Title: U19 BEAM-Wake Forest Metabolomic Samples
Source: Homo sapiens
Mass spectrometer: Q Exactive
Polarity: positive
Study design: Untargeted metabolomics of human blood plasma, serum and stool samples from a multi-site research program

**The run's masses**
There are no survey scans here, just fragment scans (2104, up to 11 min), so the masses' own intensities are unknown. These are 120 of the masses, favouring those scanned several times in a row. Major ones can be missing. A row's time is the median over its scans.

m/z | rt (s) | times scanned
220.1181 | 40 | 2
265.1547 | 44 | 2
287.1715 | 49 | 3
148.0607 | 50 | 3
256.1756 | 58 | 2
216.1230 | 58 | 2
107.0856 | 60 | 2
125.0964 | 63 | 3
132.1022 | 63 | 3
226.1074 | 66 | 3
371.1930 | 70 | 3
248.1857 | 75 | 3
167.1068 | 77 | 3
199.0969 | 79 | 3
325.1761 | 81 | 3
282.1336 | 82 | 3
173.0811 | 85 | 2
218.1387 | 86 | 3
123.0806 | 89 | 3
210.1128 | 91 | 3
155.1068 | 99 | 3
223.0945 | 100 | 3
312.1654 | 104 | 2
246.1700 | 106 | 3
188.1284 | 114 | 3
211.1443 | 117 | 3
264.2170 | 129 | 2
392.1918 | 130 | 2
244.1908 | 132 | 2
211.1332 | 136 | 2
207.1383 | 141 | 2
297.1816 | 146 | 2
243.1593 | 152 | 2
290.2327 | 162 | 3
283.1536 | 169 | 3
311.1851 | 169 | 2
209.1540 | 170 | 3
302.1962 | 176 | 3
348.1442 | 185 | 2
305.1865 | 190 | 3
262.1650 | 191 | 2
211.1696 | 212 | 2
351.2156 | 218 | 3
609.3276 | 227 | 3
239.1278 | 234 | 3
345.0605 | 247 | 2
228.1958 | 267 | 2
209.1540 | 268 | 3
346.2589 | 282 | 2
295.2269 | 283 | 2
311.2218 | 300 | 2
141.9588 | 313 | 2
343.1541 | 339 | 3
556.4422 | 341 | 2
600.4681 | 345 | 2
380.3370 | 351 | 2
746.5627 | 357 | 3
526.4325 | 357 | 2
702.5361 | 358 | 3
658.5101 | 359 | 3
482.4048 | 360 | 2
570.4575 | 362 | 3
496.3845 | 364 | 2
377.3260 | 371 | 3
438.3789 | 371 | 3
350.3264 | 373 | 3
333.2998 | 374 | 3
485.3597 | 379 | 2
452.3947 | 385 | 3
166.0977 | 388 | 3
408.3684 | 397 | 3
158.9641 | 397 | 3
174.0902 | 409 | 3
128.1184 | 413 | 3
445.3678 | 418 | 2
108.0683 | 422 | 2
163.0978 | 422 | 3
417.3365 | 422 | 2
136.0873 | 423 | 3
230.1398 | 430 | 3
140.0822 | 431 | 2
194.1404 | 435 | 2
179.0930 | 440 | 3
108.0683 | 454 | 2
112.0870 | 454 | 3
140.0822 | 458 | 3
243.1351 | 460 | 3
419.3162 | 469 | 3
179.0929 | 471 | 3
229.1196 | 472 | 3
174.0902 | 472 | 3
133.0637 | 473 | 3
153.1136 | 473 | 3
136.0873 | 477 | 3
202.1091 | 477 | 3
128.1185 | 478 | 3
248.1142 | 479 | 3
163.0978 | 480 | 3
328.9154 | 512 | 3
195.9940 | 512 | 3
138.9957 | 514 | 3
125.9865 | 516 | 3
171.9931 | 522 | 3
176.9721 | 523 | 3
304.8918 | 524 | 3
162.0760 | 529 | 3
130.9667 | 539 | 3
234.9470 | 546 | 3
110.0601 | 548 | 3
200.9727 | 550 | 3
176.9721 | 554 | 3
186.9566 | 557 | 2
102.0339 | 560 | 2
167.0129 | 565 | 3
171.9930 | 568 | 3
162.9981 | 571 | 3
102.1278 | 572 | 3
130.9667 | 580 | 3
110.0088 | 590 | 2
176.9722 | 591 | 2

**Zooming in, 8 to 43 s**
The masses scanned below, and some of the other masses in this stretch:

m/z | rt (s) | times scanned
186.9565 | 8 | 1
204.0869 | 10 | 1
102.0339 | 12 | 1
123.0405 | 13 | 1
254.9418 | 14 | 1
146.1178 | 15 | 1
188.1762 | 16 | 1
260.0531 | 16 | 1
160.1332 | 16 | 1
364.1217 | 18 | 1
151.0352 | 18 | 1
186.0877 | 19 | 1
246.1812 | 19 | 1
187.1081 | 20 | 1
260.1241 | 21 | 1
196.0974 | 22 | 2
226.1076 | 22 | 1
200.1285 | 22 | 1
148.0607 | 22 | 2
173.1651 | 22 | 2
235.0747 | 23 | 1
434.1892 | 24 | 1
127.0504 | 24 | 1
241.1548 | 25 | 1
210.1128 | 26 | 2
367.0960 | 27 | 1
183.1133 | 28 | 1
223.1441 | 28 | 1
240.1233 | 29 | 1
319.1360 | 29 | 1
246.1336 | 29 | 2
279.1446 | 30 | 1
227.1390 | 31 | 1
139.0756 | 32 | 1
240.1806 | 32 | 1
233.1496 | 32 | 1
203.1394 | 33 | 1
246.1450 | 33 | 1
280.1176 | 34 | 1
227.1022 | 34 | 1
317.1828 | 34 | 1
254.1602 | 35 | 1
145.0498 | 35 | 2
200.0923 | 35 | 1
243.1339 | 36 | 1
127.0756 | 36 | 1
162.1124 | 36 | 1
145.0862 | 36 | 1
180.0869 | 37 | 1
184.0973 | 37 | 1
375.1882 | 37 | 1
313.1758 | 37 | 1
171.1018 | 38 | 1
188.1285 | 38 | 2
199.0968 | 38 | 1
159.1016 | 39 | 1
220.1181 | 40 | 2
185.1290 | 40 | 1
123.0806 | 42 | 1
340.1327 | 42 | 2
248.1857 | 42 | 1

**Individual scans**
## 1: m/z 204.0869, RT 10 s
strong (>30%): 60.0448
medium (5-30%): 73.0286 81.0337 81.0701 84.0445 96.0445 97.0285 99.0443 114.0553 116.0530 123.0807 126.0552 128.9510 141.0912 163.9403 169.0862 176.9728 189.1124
Composition C8H14NO5+; not identified further.
Peaks:
- m/z 60.0448 C2H6NO+
- m/z 73.0286 C3H5O2+
- m/z 81.0337 C5H5O+
- m/z 81.0701 C6H9+
- m/z 84.0445 C4H6NO+
- m/z 96.0445 C5H6NO+
- m/z 97.0285 C5H5O2+
- m/z 99.0443 C5H7O2+
- m/z 114.0553 C5H8NO2+ loss of C3H6O3
- m/z 126.0552 C6H8NO2+ loss of C2H6O3

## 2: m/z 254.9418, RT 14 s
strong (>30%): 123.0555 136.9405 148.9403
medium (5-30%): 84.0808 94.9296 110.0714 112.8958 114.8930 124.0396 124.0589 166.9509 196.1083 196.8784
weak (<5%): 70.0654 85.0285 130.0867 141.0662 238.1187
Unassigned.

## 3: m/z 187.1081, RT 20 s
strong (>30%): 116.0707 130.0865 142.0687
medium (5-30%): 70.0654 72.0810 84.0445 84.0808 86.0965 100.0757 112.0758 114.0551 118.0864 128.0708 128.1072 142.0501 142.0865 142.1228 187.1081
Ion C8H15N2O3+, likely [M+H]+ of C8H14N2O3; structure open.
Chance of each structure for C8H14N2O3 [M+H]+:
- Alanyl-proline, CC(N)C(=O)N1CCCC1C(=O)O: 0.30
- 1-[2-(methylamino)acetyl]pyrrolidine-2-carboxylic acid, CNCC(=O)N1CCCC1C(=O)O: 0.03
- other: 0.67
Peaks:
- m/z 70.0654 C4H8N+
- m/z 72.0810 C4H10N+
- m/z 84.0445 C4H6NO+
- m/z 84.0808 C5H10N+
- m/z 86.0965 C5H12N+
- m/z 100.0757 C5H10NO+ loss of C3H5NO2
- m/z 112.0758 C6H10NO+ loss of C2H5NO2
- m/z 114.0551 C5H8NO2+ loss of C3H7NO
- m/z 116.0707 C5H10NO2+ loss of C3H5NO
- m/z 118.0864 C5H12NO2+ loss of C3H3NO
- m/z 128.0708 C6H10NO2+ loss of C2H5NO
- m/z 128.1072 C7H14NO+ loss of CHNO2
- m/z 130.0865 C6H12NO2+ loss of C2H3NO
- m/z 142.0501 C6H8NO3+ loss of C2H7N
- m/z 142.0865 C7H12NO2+ loss of CH3NO
- m/z 187.1081 precursor

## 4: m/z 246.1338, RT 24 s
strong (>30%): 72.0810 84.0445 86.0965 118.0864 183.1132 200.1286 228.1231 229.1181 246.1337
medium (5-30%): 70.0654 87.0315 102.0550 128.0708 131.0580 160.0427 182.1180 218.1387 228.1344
Composition C11H20NO5+; not identified further.
Peaks:
- m/z 70.0654 C4H8N+
- m/z 72.0810 C4H10N+
- m/z 84.0445 C4H6NO+
- m/z 86.0965 C5H12N+
- m/z 102.0550 C4H8NO2+
- m/z 118.0864 C5H12NO2+
- m/z 128.0708 C6H10NO2+
- m/z 182.1180 C10H16NO2+ loss of CH2O2 + H2O
- m/z 200.1286 C10H18NO3+ loss of CH2O2
- m/z 218.1387 C10H20NO4+ loss of CO
- m/z 228.1231 C11H18NO4+ loss of H2O
- m/z 246.1337 precursor

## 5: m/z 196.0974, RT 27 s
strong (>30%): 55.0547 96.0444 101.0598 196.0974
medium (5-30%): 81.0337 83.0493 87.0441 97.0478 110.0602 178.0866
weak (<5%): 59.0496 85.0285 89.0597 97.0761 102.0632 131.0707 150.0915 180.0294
Composition C10H14NO3+; not identified further.
Chance of each structure for C10H13NO3 [M+H]+:
- 5-(4-oxo-1-pyridinyl)pentanoic acid, O=C(O)CCCCn1ccc(=O)cc1: 0.14
- O=C([O-])CCCC[n+]1cccc(O)c1 (in silico): 0.03
- other: 0.83
Peaks:
- m/z 55.0547 C4H7+
- m/z 59.0496 C3H7O+
- m/z 81.0337 C5H5O+
- m/z 83.0493 C5H7O+
- m/z 85.0285 C4H5O2+
- m/z 87.0441 C4H7O2+
- m/z 96.0444 C5H6NO+
- m/z 101.0598 C5H9O2+ loss of C5H5NO
- m/z 110.0602 C6H8NO+ loss of C4H6O2
- m/z 178.0866 C10H12NO2+ loss of H2O
- m/z 196.0974 precursor

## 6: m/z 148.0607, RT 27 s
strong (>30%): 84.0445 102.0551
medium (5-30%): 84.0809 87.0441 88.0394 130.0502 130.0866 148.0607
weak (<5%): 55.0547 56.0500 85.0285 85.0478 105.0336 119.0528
C5H9NO4, seen as [M+H]+. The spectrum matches glutamic acid, NC(CCC(=O)O)C(=O)O (MSI level 2). Stereochemistry is not determined.
Peaks:
- m/z 56.0500 C3H6N+ loss of C2H4O4
- m/z 84.0445 C4H6NO+ loss of CH2O2 + H2O
- m/z 85.0285 C4H5O2+ loss of CH5NO2
- m/z 102.0551 C4H8NO2+ loss of CH2O2
- m/z 130.0502 C5H8NO3+ loss of H2O
- m/z 148.0607 precursor

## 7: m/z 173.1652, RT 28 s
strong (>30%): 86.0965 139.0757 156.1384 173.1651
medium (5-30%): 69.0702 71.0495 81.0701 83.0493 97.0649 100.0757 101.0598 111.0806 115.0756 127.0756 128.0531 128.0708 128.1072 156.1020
Ion C9H21N2O+, likely [M+H]+ of C9H20N2O; structure open.
Peaks:
- m/z 69.0702 C5H9+
- m/z 71.0495 C4H7O+
- m/z 81.0701 C6H9+
- m/z 83.0493 C5H7O+
- m/z 86.0965 C5H12N+ loss of C4H9NO
- m/z 100.0757 C5H10NO+ loss of C4H11N
- m/z 128.1072 C7H14NO+ loss of C2H7N
- m/z 156.1384 C9H18NO+ loss of NH3
- m/z 173.1651 precursor

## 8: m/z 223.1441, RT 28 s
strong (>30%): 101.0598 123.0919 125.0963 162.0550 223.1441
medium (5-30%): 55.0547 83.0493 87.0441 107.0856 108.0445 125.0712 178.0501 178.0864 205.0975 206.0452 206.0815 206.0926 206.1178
Best ion formula, uncertain: C12H19N2O2+.
Peaks:
- m/z 55.0547 C4H7+
- m/z 83.0493 C5H7O+
- m/z 87.0441 C4H7O2+
- m/z 101.0598 C5H9O2+
- m/z 107.0856 C8H11+
- m/z 108.0445 C6H6NO+
- m/z 123.0919 C7H11N2+
- m/z 125.0712 C6H9N2O+ loss of C6H10O
- m/z 125.0963 C8H13O+ loss of C4H6N2O
- m/z 178.0864 C10H12NO2+ loss of C2H7N
- m/z 206.1178 C12H16NO2+ loss of NH3
- m/z 223.1441 precursor

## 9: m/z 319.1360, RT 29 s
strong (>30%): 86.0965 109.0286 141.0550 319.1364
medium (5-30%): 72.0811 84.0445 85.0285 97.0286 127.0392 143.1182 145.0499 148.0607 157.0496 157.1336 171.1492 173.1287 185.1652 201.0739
Low-mass fragments fit 173.1287 C8H17N2O2+, 171.1492 C9H19N2O+, 157.1336 C8H17N2O+, 148.0607 C5H10NO4+, 143.1182 C7H15N2O+, 141.0550 C7H9O3+, 127.0392 C6H7O3+, 109.0286 C6H5O2+, 97.0286 C5H5O2+, 86.0965 C5H12N+, 85.0285 C4H5O2+, 84.0445 C4H6NO+, 72.0811 C4H10N+.

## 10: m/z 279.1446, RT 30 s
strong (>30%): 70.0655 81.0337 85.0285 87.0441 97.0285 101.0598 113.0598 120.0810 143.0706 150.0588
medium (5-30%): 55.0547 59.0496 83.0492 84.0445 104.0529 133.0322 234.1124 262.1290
Low-mass fragments fit 143.0706 C7H11O3+, 120.0810 C8H10N+, 113.0598 C6H9O2+, 101.0598 C5H9O2+, 87.0441 C4H7O2+, 85.0285 C4H5O2+, 84.0445 C4H6NO+, 83.0492 C5H7O+, 70.0655 C4H8N+, 59.0496 C3H7O+, 55.0547 C4H7+.

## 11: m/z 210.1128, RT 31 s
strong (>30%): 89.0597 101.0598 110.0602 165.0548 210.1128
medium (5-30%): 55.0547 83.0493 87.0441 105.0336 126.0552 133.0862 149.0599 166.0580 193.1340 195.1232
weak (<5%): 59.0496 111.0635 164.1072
Best ion formula, uncertain: C11H16NO3+. This scan alone may not settle the call.
Peaks:
- m/z 55.0547 C4H7+
- m/z 59.0496 C3H7O+
- m/z 83.0493 C5H7O+
- m/z 87.0441 C4H7O2+
- m/z 101.0598 C5H9O2+
- m/z 105.0336 C7H5O+
- m/z 110.0602 C6H8NO+
- m/z 126.0552 C6H8NO2+ loss of C5H8O
- m/z 149.0599 C9H9O2+ loss of C2H7NO
- m/z 164.1072 C10H14NO+ loss of CH2O2
- m/z 165.0548 C9H9O3+ loss of C2H7N
- m/z 210.1128 precursor

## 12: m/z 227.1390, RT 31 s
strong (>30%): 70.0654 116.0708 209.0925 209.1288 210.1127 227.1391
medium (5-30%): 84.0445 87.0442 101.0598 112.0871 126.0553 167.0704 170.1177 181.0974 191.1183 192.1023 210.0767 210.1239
Ion C11H19N2O3+, likely [M+H]+ of C11H18N2O3; structure open.
Peaks:
- m/z 70.0654 C4H8N+
- m/z 84.0445 C4H6NO+
- m/z 87.0442 C4H7O2+
- m/z 101.0598 C5H9O2+
- m/z 116.0708 C5H10NO2+
- m/z 126.0553 C6H8NO2+
- m/z 167.0704 C9H11O3+ loss of C2H8N2
- m/z 170.1177 C9H16NO2+ loss of C2H3NO
- m/z 181.0974 C9H13N2O2+ loss of C2H6O
- m/z 191.1183 C11H15N2O+ loss of 2 H2O
- m/z 192.1023 C11H14NO2+ loss of H2O + NH3
- m/z 209.1288 C11H17N2O2+ loss of H2O
- m/z 210.1127 C11H16NO3+ loss of NH3
- m/z 227.1391 precursor

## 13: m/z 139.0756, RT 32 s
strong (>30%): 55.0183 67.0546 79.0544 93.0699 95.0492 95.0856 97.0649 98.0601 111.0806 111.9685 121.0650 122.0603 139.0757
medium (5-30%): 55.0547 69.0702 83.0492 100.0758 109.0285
Losses from the precursor: C2H2O to 97.0649, CO2 to 95.0856, CH2O2 to 93.0699, C2H4O2 to 79.0544. Low-mass fragments fit 121.0650 C8H9O+, 111.0806 C7H11O+, 109.0285 C6H5O2+, 98.0601 C5H8NO+, 97.0649 C6H9O+, 95.0856 C7H11+, 95.0492 C6H7O+, 93.0699 C7H9+, 83.0492 C5H7O+, 79.0544 C6H7+, 69.0702 C5H9+, 67.0546 C5H7+, 55.0547 C4H7+, 55.0183 C3H3O+.

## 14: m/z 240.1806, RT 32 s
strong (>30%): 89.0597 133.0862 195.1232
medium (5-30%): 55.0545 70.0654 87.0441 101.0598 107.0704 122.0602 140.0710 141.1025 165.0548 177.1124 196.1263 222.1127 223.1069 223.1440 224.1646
Best ion formula, uncertain: C10H26NO5+.
Chance of each structure for C10H22O5 [M+NH4]+:
- 3,6,9,12-Tetraoxatetradecan-1-ol, CCOCCOCCOCCOCCO: 0.11
- other: 0.89
Peaks:
- m/z 55.0545 C4H7+
- m/z 87.0441 C4H7O2+
- m/z 89.0597 C4H9O2+
- m/z 101.0598 C5H9O2+
- m/z 107.0704 C4H11O3+
- m/z 177.1124 C8H17O4+
- m/z 195.1232 C8H19O5+ loss of C2H7N

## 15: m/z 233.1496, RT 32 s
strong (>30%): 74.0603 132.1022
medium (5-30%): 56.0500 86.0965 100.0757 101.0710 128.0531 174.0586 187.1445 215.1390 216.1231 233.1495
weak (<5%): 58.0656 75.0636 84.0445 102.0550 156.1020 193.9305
Ion C10H21N2O4+, likely [M+H]+ of C10H20N2O4; structure open.
Peaks:
- m/z 56.0500 C3H6N+
- m/z 74.0603 C3H8NO+
- m/z 86.0965 C5H12N+
- m/z 100.0757 C5H10NO+
- m/z 101.0710 C4H9N2O+
- m/z 132.1022 C6H14NO2+
- m/z 187.1445 C9H19N2O2+ loss of CH2O2
- m/z 215.1390 C10H19N2O3+ loss of H2O
- m/z 216.1231 C10H18NO4+ loss of NH3
- m/z 233.1495 precursor

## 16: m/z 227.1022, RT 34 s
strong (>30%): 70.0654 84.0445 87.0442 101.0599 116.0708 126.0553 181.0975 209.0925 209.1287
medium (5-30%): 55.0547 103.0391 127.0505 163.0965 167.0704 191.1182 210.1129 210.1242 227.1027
Ion C10H15N2O4+, likely [M+H]+ of C10H14N2O4; structure open. Likely class: Carboxylic acids and derivatives.
Peaks:
- m/z 55.0547 C4H7+
- m/z 70.0654 C4H8N+
- m/z 84.0445 C4H6NO+
- m/z 87.0442 C4H7O2+
- m/z 101.0599 C5H9O2+
- m/z 103.0391 C4H7O3+
- m/z 116.0708 C5H10NO2+
- m/z 126.0553 C6H8NO2+
- m/z 127.0505 C5H7N2O2+
- m/z 167.0704 C9H11O3+ loss of CH4N2O
- m/z 181.0975 C9H13N2O2+ loss of CH2O2
- m/z 209.0925 C10H13N2O3+ loss of H2O
- m/z 227.1027 precursor

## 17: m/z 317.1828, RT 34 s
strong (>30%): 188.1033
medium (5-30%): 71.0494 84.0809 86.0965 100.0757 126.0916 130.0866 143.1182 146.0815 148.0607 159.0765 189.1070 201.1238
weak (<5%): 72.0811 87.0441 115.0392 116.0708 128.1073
Ion C13H25N4O5+, likely [M+H]+ of C13H24N4O5; structure open. This scan alone may not settle the call.
Peaks:
- m/z 71.0494 C4H7O+
- m/z 84.0809 C5H10N+
- m/z 86.0965 C5H12N+
- m/z 100.0757 C5H10NO+
- m/z 126.0916 C7H12NO+
- m/z 130.0866 C6H12NO2+
- m/z 143.1182 C7H15N2O+
- m/z 146.0815 C6H12NO3+
- m/z 148.0607 C5H10NO4+
- m/z 159.0765 C6H11N2O3+
- m/z 188.1033 C7H14N3O3+
- m/z 201.1238 C9H17N2O3+

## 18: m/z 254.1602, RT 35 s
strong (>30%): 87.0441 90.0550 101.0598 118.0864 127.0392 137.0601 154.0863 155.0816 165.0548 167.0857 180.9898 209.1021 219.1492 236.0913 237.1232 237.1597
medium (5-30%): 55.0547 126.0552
Best ion formula, uncertain: C10H24NO6+. This scan alone may not settle the call.

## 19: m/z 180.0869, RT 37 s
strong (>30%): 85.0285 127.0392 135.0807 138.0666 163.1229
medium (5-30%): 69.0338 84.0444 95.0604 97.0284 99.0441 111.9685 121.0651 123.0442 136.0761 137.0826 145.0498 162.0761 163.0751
Best ion formula, uncertain: C6H14NO5+.

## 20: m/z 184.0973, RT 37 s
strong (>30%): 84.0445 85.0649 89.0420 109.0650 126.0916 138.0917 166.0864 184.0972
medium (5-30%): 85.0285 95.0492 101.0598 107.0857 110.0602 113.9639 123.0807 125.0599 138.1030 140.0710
Ion C9H14NO3+, likely [M+H]+ of C9H13NO3; structure open.
Peaks:
- m/z 84.0445 C4H6NO+
- m/z 85.0285 C4H5O2+ loss of C5H9NO
- m/z 85.0649 C5H9O+ loss of C4H5NO2
- m/z 95.0492 C6H7O+ loss of C3H7NO2
- m/z 101.0598 C5H9O2+ loss of C4H5NO
- m/z 107.0857 C8H11+ loss of CH3NO3
- m/z 109.0650 C7H9O+ loss of C2H5NO2
- m/z 110.0602 C6H8NO+ loss of C3H6O2
- m/z 123.0807 C8H11O+ loss of CH3NO2
- m/z 125.0599 C7H9O2+ loss of C2H5NO
- m/z 126.0916 C7H12NO+ loss of C2H2O2
- m/z 138.0917 C8H12NO+ loss of CH2O2
- m/z 140.0710 C7H10NO2+ loss of C2H4O
- m/z 166.0864 C9H12NO2+ loss of H2O
- m/z 184.0972 precursor

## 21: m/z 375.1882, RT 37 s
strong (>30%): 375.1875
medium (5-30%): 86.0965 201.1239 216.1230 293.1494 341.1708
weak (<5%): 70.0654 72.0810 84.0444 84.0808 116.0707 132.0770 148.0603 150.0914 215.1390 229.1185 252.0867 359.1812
Ion C15H27N4O7+, likely [M+H]+ of C15H26N4O7; structure open. This scan alone may not settle the call.
Peaks:
- m/z 70.0654 C4H8N+
- m/z 72.0810 C4H10N+
- m/z 84.0444 C4H6NO+
- m/z 84.0808 C5H10N+
- m/z 86.0965 C5H12N+
- m/z 116.0707 C5H10NO2+
- m/z 132.0770 C4H10N3O2+
- m/z 148.0603 C5H10NO4+
- m/z 150.0914 C9H12NO+
- m/z 201.1239 C9H17N2O3+
- m/z 215.1390 C10H19N2O3+
- m/z 216.1230 C10H18NO4+
- m/z 229.1185 C10H17N2O4+
- m/z 252.0867 C12H14NO5+
- m/z 375.1875 precursor

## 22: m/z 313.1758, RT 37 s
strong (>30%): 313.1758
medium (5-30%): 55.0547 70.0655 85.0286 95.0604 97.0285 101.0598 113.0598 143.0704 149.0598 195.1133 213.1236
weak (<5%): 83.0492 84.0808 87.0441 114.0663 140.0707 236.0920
Ion C15H25N2O5+, likely [M+H]+ of C15H24N2O5; structure open. This scan alone may not settle the call.
Peaks:
- m/z 55.0547 C4H7+
- m/z 70.0655 C4H8N+
- m/z 83.0492 C5H7O+
- m/z 84.0808 C5H10N+
- m/z 85.0286 C4H5O2+
- m/z 87.0441 C4H7O2+
- m/z 95.0604 C5H7N2+
- m/z 97.0285 C5H5O2+
- m/z 101.0598 C5H9O2+
- m/z 113.0598 C6H9O2+
- m/z 140.0707 C7H10NO2+
- m/z 143.0704 C7H11O3+
- m/z 149.0598 C9H9O2+
- m/z 195.1133 C10H15N2O2+
- m/z 213.1236 C10H17N2O3+
- m/z 236.0920 C12H14NO4+
- m/z 313.1758 precursor

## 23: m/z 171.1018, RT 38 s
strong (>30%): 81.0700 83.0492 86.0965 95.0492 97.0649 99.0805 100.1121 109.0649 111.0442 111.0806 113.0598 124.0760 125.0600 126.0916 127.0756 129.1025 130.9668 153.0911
Losses from the precursor: H2O to 153.0911, C2H6O to 125.0600, C2H4O2 to 111.0806. Low-mass fragments fit 129.1025 C6H13N2O+, 127.0756 C7H11O2+, 126.0916 C7H12NO+, 125.0600 C7H9O2+, 124.0760 C7H10NO+, 113.0598 C6H9O2+, 111.0806 C7H11O+, 111.0442 C6H7O2+, 109.0649 C7H9O+, 99.0805 C6H11O+, 97.0649 C6H9O+, 95.0492 C6H7O+, 83.0492 C5H7O+, 81.0700 C6H9+.

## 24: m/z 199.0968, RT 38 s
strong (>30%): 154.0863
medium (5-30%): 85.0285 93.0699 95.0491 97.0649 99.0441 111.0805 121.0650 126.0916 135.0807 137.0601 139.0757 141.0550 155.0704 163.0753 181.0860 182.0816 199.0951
Composition C10H15O4+; not identified further.
Peaks:
- m/z 85.0285 C4H5O2+
- m/z 93.0699 C7H9+
- m/z 95.0491 C6H7O+
- m/z 97.0649 C6H9O+
- m/z 99.0441 C5H7O2+
- m/z 111.0805 C7H11O+ loss of C3H4O3
- m/z 121.0650 C8H9O+ loss of C2H6O3
- m/z 135.0807 C9H11O+ loss of CH2O2 + H2O
- m/z 137.0601 C8H9O2+ loss of C2H6O2
- m/z 139.0757 C8H11O2+ loss of C2H4O2
- m/z 141.0550 C7H9O3+ loss of C3H6O
- m/z 155.0704 C8H11O3+ loss of C2H4O
- m/z 163.0753 C10H11O2+ loss of 2 H2O
- m/z 181.0860 C10H13O3+ loss of H2O
- m/z 199.0951 precursor

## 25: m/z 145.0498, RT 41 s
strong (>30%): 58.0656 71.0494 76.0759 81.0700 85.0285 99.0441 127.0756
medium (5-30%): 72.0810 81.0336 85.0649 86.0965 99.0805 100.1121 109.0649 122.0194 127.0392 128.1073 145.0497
Losses from the precursor: H2O to 127.0392, CH2O2 to 99.0441, C2H4O2 to 85.0285, C2H2O3 to 71.0494. Low-mass fragments fit 127.0392 C6H7O3+, 99.0441 C5H7O2+, 85.0649 C5H9O+, 85.0285 C4H5O2+, 81.0336 C5H5O+, 71.0494 C4H7O+.

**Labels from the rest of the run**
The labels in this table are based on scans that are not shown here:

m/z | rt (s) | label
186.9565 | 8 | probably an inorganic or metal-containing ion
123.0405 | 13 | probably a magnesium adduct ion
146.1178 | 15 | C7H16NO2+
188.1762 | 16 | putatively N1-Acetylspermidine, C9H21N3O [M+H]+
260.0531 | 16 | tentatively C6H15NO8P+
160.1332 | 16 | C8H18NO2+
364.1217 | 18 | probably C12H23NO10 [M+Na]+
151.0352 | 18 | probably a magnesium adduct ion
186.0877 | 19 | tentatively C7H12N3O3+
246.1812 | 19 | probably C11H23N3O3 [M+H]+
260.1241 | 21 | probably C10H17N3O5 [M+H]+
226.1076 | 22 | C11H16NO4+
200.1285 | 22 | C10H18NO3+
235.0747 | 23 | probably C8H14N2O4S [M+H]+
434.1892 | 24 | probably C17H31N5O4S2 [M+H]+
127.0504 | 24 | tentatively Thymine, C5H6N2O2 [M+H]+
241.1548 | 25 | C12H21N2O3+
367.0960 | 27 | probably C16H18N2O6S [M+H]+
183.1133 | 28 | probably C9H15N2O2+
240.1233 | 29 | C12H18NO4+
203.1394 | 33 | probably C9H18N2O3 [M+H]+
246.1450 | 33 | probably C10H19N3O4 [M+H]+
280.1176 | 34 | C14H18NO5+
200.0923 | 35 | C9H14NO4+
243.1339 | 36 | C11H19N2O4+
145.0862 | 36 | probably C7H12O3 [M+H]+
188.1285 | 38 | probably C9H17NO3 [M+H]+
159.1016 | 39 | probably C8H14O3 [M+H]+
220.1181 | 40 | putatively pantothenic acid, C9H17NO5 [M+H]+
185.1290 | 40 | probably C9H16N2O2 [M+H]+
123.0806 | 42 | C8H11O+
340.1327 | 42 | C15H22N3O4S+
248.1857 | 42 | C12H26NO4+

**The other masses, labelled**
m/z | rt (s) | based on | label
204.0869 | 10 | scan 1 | C8H14NO5+
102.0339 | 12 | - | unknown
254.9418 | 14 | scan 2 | unknown
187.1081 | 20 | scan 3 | probably C8H14N2O3 [M+H]+
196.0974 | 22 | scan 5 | C10H14NO3+
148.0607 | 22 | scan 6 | putatively glutamic acid, C5H9NO4 [M+H]+
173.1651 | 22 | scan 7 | probably C9H20N2O [M+H]+
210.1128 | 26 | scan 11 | tentatively C11H16NO3+
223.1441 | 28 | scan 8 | tentatively C12H19N2O2+
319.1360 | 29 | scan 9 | unknown
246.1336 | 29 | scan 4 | C11H20NO5+
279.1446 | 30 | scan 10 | unknown
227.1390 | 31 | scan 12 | probably C11H18N2O3 [M+H]+
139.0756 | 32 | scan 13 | unknown
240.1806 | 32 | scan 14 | tentatively C10H26NO5+
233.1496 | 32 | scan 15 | probably C10H20N2O4 [M+H]+
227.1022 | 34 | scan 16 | probably C10H14N2O4 [M+H]+
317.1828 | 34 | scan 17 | probably C13H24N4O5 [M+H]+
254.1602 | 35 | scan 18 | tentatively C10H24NO6+
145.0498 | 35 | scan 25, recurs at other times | unknown (perhaps background, or a peak's tail)
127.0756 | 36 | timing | probably [M+H-H2O]+ of the molecule that gives 145.0862 (C7H12O3)
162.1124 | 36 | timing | probably [M+NH4]+ of the molecule that gives 145.0862 (C7H12O3)
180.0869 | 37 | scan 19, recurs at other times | tentatively C6H14NO5+ (perhaps background, or a peak's tail)
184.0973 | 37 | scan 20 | probably C9H13NO3 [M+H]+
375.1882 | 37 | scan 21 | probably C15H26N4O7 [M+H]+
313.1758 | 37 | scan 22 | probably C15H24N2O5 [M+H]+
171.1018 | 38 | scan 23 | unknown
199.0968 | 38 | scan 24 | C10H15O4+

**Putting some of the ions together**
- At 36 s, 3 masses probably come from one molecule, C7H12O3: 145.0862 [M+H]+, 162.1124 [M+NH4]+ and 127.0756 [M+H-H2O]+.